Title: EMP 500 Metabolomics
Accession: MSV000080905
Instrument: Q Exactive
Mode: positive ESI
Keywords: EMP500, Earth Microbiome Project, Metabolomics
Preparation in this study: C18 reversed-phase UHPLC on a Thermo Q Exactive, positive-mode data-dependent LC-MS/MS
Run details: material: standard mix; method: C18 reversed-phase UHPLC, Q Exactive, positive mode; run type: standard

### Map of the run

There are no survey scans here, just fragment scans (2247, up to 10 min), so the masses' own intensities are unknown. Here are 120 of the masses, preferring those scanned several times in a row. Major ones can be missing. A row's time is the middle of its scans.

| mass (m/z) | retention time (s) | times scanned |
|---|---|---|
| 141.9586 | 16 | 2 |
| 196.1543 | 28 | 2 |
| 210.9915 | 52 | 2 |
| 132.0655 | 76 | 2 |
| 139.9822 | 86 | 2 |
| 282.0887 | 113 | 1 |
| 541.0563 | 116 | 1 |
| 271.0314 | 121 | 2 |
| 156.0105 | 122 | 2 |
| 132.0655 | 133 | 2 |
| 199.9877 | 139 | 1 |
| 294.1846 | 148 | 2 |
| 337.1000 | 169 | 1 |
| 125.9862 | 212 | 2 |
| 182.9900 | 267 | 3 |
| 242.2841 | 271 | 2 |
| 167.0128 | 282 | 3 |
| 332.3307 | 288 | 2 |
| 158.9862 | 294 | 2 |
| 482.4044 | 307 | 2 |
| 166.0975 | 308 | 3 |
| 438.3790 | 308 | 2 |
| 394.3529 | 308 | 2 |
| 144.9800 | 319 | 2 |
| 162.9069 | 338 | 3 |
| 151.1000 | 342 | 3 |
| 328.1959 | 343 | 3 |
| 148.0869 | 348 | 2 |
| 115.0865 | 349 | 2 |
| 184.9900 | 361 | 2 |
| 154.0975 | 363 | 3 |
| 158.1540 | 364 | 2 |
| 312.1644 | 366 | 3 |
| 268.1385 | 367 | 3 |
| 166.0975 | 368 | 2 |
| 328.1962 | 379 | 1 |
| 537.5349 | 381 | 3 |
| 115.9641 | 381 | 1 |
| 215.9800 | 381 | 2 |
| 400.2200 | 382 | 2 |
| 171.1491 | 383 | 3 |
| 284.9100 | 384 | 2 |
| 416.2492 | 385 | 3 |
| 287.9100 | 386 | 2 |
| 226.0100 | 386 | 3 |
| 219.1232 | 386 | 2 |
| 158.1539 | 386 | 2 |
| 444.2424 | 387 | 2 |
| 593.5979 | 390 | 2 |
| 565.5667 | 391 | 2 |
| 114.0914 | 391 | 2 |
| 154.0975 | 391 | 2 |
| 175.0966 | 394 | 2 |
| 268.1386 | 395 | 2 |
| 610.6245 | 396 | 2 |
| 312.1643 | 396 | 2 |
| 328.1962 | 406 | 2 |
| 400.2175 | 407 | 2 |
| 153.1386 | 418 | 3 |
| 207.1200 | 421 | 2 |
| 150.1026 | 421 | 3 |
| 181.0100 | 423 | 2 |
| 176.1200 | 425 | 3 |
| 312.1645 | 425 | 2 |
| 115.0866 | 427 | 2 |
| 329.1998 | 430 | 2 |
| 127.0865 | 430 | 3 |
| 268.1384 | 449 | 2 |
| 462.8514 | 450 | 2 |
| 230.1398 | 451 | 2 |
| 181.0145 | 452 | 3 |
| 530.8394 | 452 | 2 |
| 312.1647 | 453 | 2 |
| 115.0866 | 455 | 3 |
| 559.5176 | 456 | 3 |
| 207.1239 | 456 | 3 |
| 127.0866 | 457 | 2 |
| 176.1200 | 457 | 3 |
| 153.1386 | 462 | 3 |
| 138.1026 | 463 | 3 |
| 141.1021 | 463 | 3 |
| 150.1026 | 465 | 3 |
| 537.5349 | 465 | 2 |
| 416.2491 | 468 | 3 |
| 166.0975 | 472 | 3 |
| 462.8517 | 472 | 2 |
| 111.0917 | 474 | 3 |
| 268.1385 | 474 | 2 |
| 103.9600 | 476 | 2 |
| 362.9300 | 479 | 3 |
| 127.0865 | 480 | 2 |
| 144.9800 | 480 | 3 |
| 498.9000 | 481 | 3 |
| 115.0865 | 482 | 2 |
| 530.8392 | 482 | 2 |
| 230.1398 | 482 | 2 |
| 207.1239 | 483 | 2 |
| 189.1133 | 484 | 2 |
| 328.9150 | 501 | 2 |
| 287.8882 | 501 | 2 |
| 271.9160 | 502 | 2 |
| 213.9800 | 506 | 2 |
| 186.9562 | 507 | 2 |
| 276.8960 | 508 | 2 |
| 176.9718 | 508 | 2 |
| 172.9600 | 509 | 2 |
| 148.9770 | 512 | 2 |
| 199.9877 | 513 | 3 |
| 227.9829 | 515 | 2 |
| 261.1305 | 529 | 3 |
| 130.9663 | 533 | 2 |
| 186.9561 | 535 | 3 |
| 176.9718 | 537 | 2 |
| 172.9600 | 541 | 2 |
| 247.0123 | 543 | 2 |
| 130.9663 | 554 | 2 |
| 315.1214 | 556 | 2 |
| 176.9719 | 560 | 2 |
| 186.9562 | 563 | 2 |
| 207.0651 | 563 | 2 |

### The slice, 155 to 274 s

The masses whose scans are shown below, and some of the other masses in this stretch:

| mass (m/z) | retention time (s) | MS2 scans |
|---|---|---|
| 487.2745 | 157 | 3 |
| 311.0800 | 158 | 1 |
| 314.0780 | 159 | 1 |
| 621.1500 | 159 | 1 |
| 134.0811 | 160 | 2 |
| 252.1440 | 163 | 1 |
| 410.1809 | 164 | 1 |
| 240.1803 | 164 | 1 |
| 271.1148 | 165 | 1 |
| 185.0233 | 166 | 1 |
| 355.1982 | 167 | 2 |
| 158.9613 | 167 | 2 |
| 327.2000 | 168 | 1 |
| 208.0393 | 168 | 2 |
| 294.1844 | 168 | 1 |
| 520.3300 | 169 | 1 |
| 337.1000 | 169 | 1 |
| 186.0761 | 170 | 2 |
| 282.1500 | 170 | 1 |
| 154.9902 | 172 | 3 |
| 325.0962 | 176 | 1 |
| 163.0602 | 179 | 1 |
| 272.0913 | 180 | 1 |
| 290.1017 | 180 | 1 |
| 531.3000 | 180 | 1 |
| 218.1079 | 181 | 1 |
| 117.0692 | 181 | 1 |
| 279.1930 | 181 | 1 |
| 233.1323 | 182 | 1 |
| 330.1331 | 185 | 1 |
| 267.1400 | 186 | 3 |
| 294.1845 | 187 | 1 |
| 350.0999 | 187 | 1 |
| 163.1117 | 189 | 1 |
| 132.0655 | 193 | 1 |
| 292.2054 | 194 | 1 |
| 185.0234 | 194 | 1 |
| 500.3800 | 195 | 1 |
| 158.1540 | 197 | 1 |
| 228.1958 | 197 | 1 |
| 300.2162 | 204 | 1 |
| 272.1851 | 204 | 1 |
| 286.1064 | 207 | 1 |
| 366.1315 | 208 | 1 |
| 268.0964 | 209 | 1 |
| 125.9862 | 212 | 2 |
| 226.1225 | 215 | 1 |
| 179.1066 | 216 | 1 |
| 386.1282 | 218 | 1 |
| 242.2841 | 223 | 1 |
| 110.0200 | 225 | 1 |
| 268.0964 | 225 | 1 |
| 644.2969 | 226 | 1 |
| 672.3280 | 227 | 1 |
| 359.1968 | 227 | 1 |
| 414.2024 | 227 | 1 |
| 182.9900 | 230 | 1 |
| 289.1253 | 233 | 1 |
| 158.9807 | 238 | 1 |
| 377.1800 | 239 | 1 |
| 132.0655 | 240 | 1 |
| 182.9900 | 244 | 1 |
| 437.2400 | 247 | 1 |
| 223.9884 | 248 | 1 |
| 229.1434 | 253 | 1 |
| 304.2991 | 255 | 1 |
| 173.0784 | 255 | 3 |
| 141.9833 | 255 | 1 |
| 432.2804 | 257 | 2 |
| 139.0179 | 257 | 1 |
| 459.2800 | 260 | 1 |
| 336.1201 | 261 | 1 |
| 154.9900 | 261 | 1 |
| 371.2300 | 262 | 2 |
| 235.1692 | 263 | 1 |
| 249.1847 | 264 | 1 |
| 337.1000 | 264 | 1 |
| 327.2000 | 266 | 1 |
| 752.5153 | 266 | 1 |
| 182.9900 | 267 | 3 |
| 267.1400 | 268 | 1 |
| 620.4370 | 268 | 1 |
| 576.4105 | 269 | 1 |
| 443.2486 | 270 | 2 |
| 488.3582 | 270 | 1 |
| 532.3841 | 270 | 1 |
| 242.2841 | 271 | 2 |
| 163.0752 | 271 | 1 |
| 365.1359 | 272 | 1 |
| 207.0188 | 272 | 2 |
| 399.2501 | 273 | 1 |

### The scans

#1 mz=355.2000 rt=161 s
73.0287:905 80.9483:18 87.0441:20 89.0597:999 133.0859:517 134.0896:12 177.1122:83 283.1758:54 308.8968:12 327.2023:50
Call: Best ion formula, uncertain: C21H27N2O3+. This scan alone may not settle the call.
Fragment ions: 73.0287 = C3H5O2+

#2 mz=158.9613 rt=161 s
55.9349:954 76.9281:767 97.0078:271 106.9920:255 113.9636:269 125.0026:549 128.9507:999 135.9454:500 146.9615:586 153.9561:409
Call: Likely salt cluster ion.

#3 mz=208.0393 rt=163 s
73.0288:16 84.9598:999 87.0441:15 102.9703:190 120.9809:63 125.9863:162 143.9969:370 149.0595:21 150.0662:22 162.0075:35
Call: Reads as calcium adduct ion (CaC7H10N3O2+).

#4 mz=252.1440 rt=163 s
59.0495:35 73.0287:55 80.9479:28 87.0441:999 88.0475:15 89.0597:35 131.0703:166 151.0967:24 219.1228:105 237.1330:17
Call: Best ion formula, uncertain: C10H22NO6+.
Fragment ions: 73.0287 = C3H5O2+ | 87.0441 = C4H7O2+ | 131.0703 = C6H11O3+

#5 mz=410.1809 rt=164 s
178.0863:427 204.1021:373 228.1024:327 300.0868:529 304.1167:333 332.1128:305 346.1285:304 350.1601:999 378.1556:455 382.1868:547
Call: Likely formula C20H27NO8 ([M+H]+, ion C20H28NO8+).
Fragment ions: 178.0863 = C10H12NO2+ | 204.1021 = C12H14NO2+ | 228.1024 = C14H14NO2+ | 304.1167 = C16H18NO5+ | 332.1128 = C17H18NO6+ | 346.1285 = C18H20NO6+ | 350.1601 = C18H24NO6+ loss of C2H4O2 | 378.1556 = C19H24NO7+ loss of CH4O | 382.1868 = C19H28NO7+ loss of CO

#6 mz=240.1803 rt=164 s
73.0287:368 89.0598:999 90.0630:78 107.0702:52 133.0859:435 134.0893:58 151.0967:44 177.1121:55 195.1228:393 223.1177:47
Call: Tentatively 3,6,9,12-Tetraoxatetradecan-1-ol, CCOCCOCCOCCOCCO (C10H22O5, [M+NH4]+). Class: Organooxygen compounds.
Fragment ions: 73.0287 = C3H5O2+ | 89.0598 = C4H9O2+ | 107.0702 = C4H11O3+ | 151.0967 = C6H15O4+ loss of C4H11NO | 177.1121 = C8H17O4+ | 195.1228 = C8H19O5+ loss of C2H7N
Possible structures for C10H22O5 [M+NH4]+ (probability): 0.54 3,6,9,12-Tetraoxatetradecan-1-ol, CCOCCOCCOCCOCCO | 0.46 none of these

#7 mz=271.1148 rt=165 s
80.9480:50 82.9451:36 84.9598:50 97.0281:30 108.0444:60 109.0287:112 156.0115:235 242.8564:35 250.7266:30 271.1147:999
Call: The ion is C11H20NaO6+. Another ion of the same compound would help confirm this.

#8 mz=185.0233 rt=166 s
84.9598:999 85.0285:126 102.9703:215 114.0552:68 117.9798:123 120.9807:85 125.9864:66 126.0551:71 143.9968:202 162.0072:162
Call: Reads as calcium adduct ion (CaC5H9N2O3+).

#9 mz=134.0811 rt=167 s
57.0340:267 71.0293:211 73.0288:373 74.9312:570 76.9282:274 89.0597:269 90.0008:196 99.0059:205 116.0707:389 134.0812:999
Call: Mass differences fit H2O to 116.0707, CH3NO to 89.0597. By mass alone: 116.0707 C5H10NO2+, 89.0597 C4H9O2+, 73.0288 C3H5O2+, 57.0340 C3H5O+. No formula scored well. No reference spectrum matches.

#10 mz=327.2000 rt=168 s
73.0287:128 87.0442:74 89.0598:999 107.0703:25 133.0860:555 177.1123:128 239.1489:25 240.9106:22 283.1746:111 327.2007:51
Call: Likely heptaethylene glycol, OCCOCCOCCOCCOCCOCCOCCO (C14H30O8, [M+H]+). Class: Organooxygen compounds.
Fragment ions: 73.0287 = C3H5O2+ | 87.0442 = C4H7O2+ | 89.0598 = C4H9O2+ | 177.1123 = C8H17O4+ | 283.1746 = C12H27O7+ loss of C2H4O | 327.2007 = precursor
Possible structures for C14H30O8 [M+H]+ (probability): 0.74 heptaethylene glycol, OCCOCCOCCOCCOCCOCCOCCO | 0.26 none of these

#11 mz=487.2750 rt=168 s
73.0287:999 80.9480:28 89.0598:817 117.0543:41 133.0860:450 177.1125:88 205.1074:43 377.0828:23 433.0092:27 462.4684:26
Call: Best ion formula, uncertain: C21H43O12+.
Fragment ions: 73.0287 = C3H5O2+ | 89.0598 = C4H9O2+ | 117.0543 = C5H9O3+ | 177.1125 = C8H17O4+ | 205.1074 = C9H17O5+
Possible structures for C21H42O12 [M+H]+ (probability): 0.14 O=COCCOCCOCCOCCOCCOCCOCCOCCOCCOCCO (in silico) | 0.86 none of these

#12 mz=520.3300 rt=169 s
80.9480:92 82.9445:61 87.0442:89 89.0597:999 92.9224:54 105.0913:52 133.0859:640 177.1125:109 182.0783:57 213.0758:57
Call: [M+NH4]+ of C22H46O12: undecaethylene glycol, OCCOCCOCCOCCOCCOCCOCCOCCOCCOCCOCCO. Class: Organooxygen compounds.
Fragment ions: 87.0442 = C4H7O2+ | 89.0597 = C4H9O2+ | 105.0913 = C5H13O2+ | 177.1125 = C8H17O4+ | 213.0758 = C10H13O5+
Possible structures for C22H46O12 [M+NH4]+ (probability): 0.94 undecaethylene glycol, OCCOCCOCCOCCOCCOCCOCCOCCOCCOCCOCCO | 0.06 none of these

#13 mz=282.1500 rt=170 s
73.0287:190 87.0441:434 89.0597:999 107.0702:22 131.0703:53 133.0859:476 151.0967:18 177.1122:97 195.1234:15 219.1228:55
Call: Best ion formula, uncertain: C18H20NO2+. This scan alone may not settle the call.
Fragment ions: 73.0287 = C3H5O2+ | 87.0441 = C4H7O2+

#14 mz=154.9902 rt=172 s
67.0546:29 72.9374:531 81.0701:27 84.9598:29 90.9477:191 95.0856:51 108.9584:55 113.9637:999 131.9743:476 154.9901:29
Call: Likely inorganic or metal-containing ion.

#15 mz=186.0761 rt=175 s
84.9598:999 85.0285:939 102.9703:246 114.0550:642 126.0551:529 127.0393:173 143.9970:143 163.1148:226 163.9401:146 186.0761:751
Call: Mass differences fit C2H4O2 to 126.0551. By mass alone: 127.0393 C6H7O3+, 126.0551 C6H8NO2+, 114.0550 C5H8NO2+, 85.0285 C4H5O2+. No formula scored well. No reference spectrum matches.

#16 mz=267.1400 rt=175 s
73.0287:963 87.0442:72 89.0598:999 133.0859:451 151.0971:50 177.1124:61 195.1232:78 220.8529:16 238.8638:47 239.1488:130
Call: By mass alone: 89.0598 C4H9O2+, 87.0442 C4H7O2+, 73.0287 C3H5O2+. No formula scored well. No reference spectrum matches.

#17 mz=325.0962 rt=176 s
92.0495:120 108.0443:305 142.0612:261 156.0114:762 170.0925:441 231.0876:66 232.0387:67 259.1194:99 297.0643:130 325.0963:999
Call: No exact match. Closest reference: sulfacytine, CCn1ccc(NS(=O)(=O)c2ccc(N)cc2)nc1=O ([M+H]+ 295.0859), shifted by +30.0106 (+CH2O). Likely C13H16N4O4S, observed as [M+H]+. The scaffold is a hypothesis.
Fragment ions: 92.0495 = C6H6N+ | 108.0443 = C6H6NO+ | 142.0612 = C5H8N3O2+ | 156.0114 = C6H6NO2S+ | 170.0925 = C7H12N3O2+ | 325.0963 = precursor

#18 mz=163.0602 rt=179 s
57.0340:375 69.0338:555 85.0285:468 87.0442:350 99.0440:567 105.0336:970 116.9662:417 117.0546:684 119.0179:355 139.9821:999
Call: The ion is C6H11O5+.

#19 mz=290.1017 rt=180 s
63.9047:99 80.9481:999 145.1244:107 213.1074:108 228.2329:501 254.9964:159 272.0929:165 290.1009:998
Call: The ion is C15H16NO5+. This scan alone may not settle the call.

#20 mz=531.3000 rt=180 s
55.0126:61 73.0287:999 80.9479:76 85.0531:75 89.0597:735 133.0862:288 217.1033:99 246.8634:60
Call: Best ion formula, uncertain: C23H47O13+.
Fragment ions: 73.0287 = C3H5O2+ | 89.0597 = C4H9O2+
Possible structures for C23H46O13 [M+H]+ (probability): 0.11 O=C(O)CCOCCOCCOCCOCCOCCOCCOCCOCCOCCOCCO | 0.07 O=COCCOCCOCCOCCOCCOCCOCCOCCOCCOCCOCCO (in silico) | 0.06 COC(=O)COCCOCCOCCOCCOCCOCCOCCOCCOCCOCCO | 0.76 none of these

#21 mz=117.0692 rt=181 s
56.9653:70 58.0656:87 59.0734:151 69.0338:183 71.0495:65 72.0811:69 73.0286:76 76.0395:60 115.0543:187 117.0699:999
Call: Best ion formula, uncertain: C9H9+.

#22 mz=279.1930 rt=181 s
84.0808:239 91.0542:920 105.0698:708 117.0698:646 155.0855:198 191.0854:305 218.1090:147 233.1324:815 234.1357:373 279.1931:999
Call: Best ion formula, uncertain: C20H24N+. What was isolated is the M+1 isotope of that ion.

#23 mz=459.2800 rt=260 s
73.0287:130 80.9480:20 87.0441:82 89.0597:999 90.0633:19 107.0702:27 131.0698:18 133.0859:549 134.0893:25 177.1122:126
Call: Tentatively decaethylene glycol, OCCOCCOCCOCCOCCOCCOCCOCCOCCOCCO (C20H42O11, [M+H]+). Class: Organooxygen compounds.
Fragment ions: 73.0287 = C3H5O2+ | 87.0441 = C4H7O2+ | 89.0597 = C4H9O2+ | 177.1122 = C8H17O4+
Possible structures for C20H42O11 [M+H]+ (probability): 0.67 decaethylene glycol, OCCOCCOCCOCCOCCOCCOCCOCCOCCOCCO | 0.33 none of these

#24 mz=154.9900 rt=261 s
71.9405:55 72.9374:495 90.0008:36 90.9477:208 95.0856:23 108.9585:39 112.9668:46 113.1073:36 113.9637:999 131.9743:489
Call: Likely inorganic or metal-containing ion.

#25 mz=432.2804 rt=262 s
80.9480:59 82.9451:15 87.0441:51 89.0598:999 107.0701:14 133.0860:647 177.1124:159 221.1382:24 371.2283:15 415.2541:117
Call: Likely Nonaethylene glycol, OCCOCCOCCOCCOCCOCCOCCOCCOCCO (C18H38O10, [M+NH4]+). Class: Organooxygen compounds.
Fragment ions: 87.0441 = C4H7O2+ | 89.0598 = C4H9O2+ | 177.1124 = C8H17O4+ | 415.2541 = C18H39O10+ loss of NH3
Possible structures for C18H38O10 [M+NH4]+ (probability): 0.88 Nonaethylene glycol, OCCOCCOCCOCCOCCOCCOCCOCCOCCO | 0.12 none of these

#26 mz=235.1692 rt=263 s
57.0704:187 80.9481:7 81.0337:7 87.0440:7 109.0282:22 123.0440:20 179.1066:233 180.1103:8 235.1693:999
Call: Likely 3,5-Ditert-butyl-4-hydroxybenzaldehyde, CC(C)(C)c1cc(C=O)cc(C(C)(C)C)c1O (C15H22O2, [M+H]+).
Fragment ions: 57.0704 = C4H9+ | 109.0282 = C6H5O2+ | 123.0440 = C7H7O2+ | 179.1066 = C11H15O2+ loss of C4H8 | 235.1693 = precursor
Possible structures for C15H22O2 [M+H]+ (probability): 0.88 3,5-Ditert-butyl-4-hydroxybenzaldehyde, CC(C)(C)c1cc(C=O)cc(C(C)(C)C)c1O | 0.06 3,5-Di-tert-butylsalicylaldehyde, CC(C)(C)c1cc(C=O)c(O)c(C(C)(C)C)c1 | 0.06 none of these

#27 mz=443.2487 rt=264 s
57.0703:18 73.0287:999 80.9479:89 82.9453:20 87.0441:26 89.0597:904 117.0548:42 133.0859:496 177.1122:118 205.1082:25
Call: Likely formula C19H38O11 ([M+H]+, ion C19H39O11+).
Fragment ions: 73.0287 = C3H5O2+ | 89.0597 = C4H9O2+ | 117.0548 = C5H9O3+ | 177.1122 = C8H17O4+
Possible structures for C19H38O11 [M+H]+ (probability): 0.17 O=COCCOCCOCCOCCOCCOCCOCCOCCOCCO (in silico) | 0.05 O=C(O)CCOCCOCCOCCOCCOCCOCCOCCOCCO | 0.78 none of these

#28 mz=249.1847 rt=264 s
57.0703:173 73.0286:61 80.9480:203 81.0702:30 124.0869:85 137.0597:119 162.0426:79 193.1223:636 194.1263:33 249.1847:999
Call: Tentatively 3',5'-Bis(tert-butyl)-4'-hydroxyacetophenone, CC(=O)c1cc(C(C)(C)C)c(O)c(C(C)(C)C)c1 (C16H24O2, [M+H]+).
Fragment ions: 57.0703 = C4H9+ | 73.0286 = C3H5O2+ | 81.0702 = C6H9+ | 137.0597 = C8H9O2+ | 193.1223 = C12H17O2+ loss of C4H8 | 249.1847 = precursor
Possible structures for C16H24O2 [M+H]+ (probability): 0.57 3',5'-Bis(tert-butyl)-4'-hydroxyacetophenone, CC(=O)c1cc(C(C)(C)C)c(O)c(C(C)(C)C)c1 | 0.43 none of these

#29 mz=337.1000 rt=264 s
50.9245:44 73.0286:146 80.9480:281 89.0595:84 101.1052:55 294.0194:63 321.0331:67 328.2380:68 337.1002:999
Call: By mass alone: 89.0595 C4H9O2+, 73.0286 C3H5O2+. No formula scored well. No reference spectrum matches.

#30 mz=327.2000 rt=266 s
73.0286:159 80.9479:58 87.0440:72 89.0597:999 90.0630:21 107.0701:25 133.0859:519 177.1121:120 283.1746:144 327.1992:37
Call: Likely heptaethylene glycol, OCCOCCOCCOCCOCCOCCOCCO (C14H30O8, [M+H]+). Class: Organooxygen compounds.
Fragment ions: 73.0286 = C3H5O2+ | 87.0440 = C4H7O2+ | 89.0597 = C4H9O2+ | 177.1121 = C8H17O4+ | 283.1746 = C12H27O7+ loss of C2H4O | 327.1992 = precursor
Possible structures for C14H30O8 [M+H]+ (probability): 0.74 heptaethylene glycol, OCCOCCOCCOCCOCCOCCOCCO | 0.26 none of these

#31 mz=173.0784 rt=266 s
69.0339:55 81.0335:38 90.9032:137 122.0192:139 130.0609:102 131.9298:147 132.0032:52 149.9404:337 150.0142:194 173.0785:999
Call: Best ion formula, uncertain: C6H14NaO4+.

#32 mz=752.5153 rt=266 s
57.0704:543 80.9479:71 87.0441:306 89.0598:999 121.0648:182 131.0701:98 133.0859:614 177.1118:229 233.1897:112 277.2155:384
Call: Likely CC(C)(C)CC(C)(C)c1ccc(OCCOCCOCCOCCOCCOCCOCCOCCOCCOCCOCCOCCO)cc1 (C38H70O13, [M+NH4]+). Class: Benzene and substituted derivatives.
Fragment ions: 57.0704 = C4H9+ | 87.0441 = C4H7O2+ | 89.0598 = C4H9O2+ | 121.0648 = C8H9O+ | 131.0701 = C6H11O3+ | 177.1118 = C8H17O4+ | 233.1897 = C16H25O+ | 277.2155 = C18H29O2+
Possible structures for C38H70O13 [M+NH4]+ (probability): 0.74 CC(C)(C)CC(C)(C)c1ccc(OCCOCCOCCOCCOCCOCCOCCOCCOCCOCCOCCOCCO)cc1 | 0.04 CCCCCCCCc1ccc(OCCOCCOCCOCCOCCOCCOCCOCCOCCOCCOCCOCCO)cc1 | 0.22 none of these

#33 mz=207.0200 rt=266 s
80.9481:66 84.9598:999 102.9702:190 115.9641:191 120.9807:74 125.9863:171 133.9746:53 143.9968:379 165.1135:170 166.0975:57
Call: Reads as calcium adduct ion (CaC8H9NO3+).

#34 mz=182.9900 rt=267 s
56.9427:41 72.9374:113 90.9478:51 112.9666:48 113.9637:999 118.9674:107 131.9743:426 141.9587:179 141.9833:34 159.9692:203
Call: Likely inorganic or metal-containing ion.

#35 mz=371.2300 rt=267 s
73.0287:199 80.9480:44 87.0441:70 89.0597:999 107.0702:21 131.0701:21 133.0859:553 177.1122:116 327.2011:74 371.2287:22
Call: Likely Octaethylene glycol, OCCOCCOCCOCCOCCOCCOCCOCCO or a close isomer (C16H34O9, [M+H]+).
Fragment ions: 73.0287 = C3H5O2+ | 87.0441 = C4H7O2+ | 89.0597 = C4H9O2+ | 177.1122 = C8H17O4+ | 327.2011 = C14H31O8+ loss of C2H4O | 371.2287 = precursor
Possible structures for C16H34O9 [M+H]+ (probability): 0.46 Octaethylene glycol, OCCOCCOCCOCCOCCOCCOCCOCCO | 0.54 none of these

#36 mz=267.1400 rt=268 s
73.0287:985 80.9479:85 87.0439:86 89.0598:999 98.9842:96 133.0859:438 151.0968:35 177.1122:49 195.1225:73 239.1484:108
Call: By mass alone: 89.0598 C4H9O2+, 87.0439 C4H7O2+, 73.0287 C3H5O2+. No formula scored well. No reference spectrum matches.

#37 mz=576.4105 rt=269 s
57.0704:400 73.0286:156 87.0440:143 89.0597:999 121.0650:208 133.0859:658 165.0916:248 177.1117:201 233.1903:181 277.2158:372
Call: Tentatively Anapoe-X-114, CC(C)(C)CC(C)(C)c1ccc(OCCOCCOCCOCCOCCOCCOCCOCCO)cc1 (C30H54O9, [M+NH4]+).
Fragment ions: 57.0704 = C4H9+ | 73.0286 = C3H5O2+ | 87.0440 = C4H7O2+ | 89.0597 = C4H9O2+ | 121.0650 = C8H9O+ | 165.0916 = C10H13O2+ | 177.1117 = C8H17O4+ | 233.1903 = C16H25O+ | 277.2158 = C18H29O2+
Possible structures for C30H54O9 [M+NH4]+ (probability): 0.52 Anapoe-X-114, CC(C)(C)CC(C)(C)c1ccc(OCCOCCOCCOCCOCCOCCOCCOCCO)cc1 | 0.11 CCCCCCCCc1ccc(OCCOCCOCCOCCOCCOCCOCCOCCO)cc1 | 0.37 none of these

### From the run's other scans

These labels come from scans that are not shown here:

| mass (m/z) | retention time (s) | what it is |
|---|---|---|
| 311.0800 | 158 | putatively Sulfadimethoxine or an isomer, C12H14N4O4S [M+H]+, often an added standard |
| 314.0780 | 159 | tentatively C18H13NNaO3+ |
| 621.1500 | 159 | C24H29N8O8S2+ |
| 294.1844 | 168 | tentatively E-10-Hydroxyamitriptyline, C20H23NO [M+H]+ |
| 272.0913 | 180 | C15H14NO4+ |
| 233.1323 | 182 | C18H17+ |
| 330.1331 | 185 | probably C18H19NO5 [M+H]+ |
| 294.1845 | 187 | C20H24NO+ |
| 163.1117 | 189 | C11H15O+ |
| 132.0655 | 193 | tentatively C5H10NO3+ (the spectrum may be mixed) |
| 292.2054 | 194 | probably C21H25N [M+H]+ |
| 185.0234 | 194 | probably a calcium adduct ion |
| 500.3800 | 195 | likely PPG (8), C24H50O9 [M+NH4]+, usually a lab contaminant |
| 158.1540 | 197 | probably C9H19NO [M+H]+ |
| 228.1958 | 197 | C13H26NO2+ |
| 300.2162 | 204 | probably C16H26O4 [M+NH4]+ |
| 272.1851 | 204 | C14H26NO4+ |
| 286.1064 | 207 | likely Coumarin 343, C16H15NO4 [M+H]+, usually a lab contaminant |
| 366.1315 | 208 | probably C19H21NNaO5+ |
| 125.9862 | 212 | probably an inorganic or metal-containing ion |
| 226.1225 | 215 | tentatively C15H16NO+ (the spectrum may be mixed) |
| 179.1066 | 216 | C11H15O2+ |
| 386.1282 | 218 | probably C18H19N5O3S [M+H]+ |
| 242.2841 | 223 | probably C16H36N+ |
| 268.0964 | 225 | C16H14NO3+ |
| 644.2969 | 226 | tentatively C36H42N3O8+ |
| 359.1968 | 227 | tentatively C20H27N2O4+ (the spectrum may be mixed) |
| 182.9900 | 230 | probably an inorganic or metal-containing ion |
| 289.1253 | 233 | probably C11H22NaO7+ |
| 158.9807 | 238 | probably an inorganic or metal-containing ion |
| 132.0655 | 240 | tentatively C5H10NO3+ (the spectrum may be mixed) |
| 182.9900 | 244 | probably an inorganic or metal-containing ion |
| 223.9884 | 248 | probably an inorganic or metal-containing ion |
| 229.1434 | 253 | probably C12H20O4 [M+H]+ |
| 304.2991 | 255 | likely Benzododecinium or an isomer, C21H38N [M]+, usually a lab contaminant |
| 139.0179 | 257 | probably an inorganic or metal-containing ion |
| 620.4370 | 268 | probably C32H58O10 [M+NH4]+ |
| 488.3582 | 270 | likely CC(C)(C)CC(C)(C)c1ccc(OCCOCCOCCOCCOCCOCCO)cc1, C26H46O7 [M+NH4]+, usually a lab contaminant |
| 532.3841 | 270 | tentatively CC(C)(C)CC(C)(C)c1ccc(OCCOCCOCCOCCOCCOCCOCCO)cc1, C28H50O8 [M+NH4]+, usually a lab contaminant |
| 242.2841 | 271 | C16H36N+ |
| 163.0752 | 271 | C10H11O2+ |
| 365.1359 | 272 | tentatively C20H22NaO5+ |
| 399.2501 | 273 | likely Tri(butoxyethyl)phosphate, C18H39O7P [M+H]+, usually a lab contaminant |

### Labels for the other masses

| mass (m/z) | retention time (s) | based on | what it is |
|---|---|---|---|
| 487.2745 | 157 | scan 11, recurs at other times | tentatively C21H43O12+ (perhaps background, or a peak's tail) |
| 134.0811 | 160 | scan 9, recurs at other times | unknown (perhaps background, or a peak's tail) |
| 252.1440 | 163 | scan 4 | tentatively C10H22NO6+ |
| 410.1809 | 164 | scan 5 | probably C20H27NO8 [M+H]+ |
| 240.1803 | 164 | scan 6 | tentatively 3,6,9,12-Tetraoxatetradecan-1-ol, C10H22O5 [M+NH4]+, usually a lab contaminant |
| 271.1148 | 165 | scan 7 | probably C11H20NaO6+ |
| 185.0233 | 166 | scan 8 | probably a calcium adduct ion |
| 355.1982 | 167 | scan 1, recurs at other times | tentatively C21H27N2O3+ (perhaps background, or a peak's tail) |
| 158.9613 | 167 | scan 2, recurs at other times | probably a salt cluster ion (perhaps background, or a peak's tail) |
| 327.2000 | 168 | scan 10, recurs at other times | likely heptaethylene glycol, C14H30O8 [M+H]+, usually a lab contaminant (perhaps background, or a peak's tail) |
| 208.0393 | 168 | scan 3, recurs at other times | probably a calcium adduct ion (perhaps background, or a peak's tail) |
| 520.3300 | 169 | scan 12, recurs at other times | undecaethylene glycol, C22H46O12 [M+NH4]+, usually a lab contaminant (perhaps background, or a peak's tail) |
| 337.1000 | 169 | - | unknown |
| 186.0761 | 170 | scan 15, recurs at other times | unknown (perhaps background, or a peak's tail) |
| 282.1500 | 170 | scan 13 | tentatively C18H20NO2+ |
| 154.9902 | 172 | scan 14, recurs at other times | probably an inorganic or metal-containing ion (perhaps background, or a peak's tail) |
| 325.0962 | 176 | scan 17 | probably C13H16N4O4S [M+H]+ |
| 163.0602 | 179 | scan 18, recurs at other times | probably C6H11O5+ (perhaps background, or a peak's tail) |
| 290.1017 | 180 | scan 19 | probably C15H16NO5+ |
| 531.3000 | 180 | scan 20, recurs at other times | tentatively C23H47O13+ (perhaps background, or a peak's tail) |
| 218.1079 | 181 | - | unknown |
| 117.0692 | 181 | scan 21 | tentatively C9H9+ |
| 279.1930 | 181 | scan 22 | perhaps an isotope peak of C20H24N+ |
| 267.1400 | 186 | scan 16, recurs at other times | unknown (perhaps background, or a peak's tail) |
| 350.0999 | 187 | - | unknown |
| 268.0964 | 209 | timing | probably [M+H-H2O]+ of the molecule that gives 286.1064 (likely Coumarin 343), usually a lab contaminant |
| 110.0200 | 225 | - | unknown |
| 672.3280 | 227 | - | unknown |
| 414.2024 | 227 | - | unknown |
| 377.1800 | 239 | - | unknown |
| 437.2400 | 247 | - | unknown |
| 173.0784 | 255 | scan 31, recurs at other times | tentatively C6H14NaO4+ (perhaps background, or a peak's tail) |
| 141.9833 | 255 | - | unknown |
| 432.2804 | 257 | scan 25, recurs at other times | likely Nonaethylene glycol, C18H38O10 [M+NH4]+, usually a lab contaminant (perhaps background, or a peak's tail) |
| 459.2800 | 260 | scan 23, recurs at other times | tentatively decaethylene glycol, C20H42O11 [M+H]+, usually a lab contaminant (perhaps background, or a peak's tail) |
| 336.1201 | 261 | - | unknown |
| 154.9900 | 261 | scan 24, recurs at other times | probably an inorganic or metal-containing ion (perhaps background, or a peak's tail) |
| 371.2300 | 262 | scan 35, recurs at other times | likely Octaethylene glycol or an isomer, C16H34O9 [M+H]+, usually a lab contaminant (perhaps background, or a peak's tail) |
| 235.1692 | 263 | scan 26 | likely 3,5-Ditert-butyl-4-hydroxybenzaldehyde, C15H22O2 [M+H]+, usually a lab contaminant |
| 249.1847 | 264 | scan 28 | tentatively 3',5'-Bis(tert-butyl)-4'-hydroxyacetophenone, C16H24O2 [M+H]+, usually a lab contaminant |
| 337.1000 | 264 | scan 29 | unknown |
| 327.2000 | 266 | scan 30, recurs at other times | likely heptaethylene glycol, C14H30O8 [M+H]+, usually a lab contaminant (perhaps background, or a peak's tail) |
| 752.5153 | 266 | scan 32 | likely CC(C)(C)CC(C)(C)c1ccc(OCCOCCOCCOCCOCCOCCOCCOCCOCCOCCOCCOCCO)cc1, C38H70O13 [M+NH4]+, usually a lab contaminant |
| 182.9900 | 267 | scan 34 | probably an inorganic or metal-containing ion |
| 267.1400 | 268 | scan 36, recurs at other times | unknown (perhaps background, or a peak's tail) |
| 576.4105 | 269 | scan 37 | tentatively Anapoe-X-114, C30H54O9 [M+NH4]+, usually a lab contaminant |
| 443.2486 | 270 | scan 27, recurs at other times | probably C19H38O11 [M+H]+ (perhaps background, or a peak's tail) |
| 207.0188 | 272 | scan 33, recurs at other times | probably a calcium adduct ion (perhaps background, or a peak's tail) |

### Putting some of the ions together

- At 207 s, 2 masses probably come from one molecule, likely Coumarin 343 (C16H15NO4), usually a lab contaminant: 286.1064 [M+H]+ and 268.0964 [M+H-H2O]+.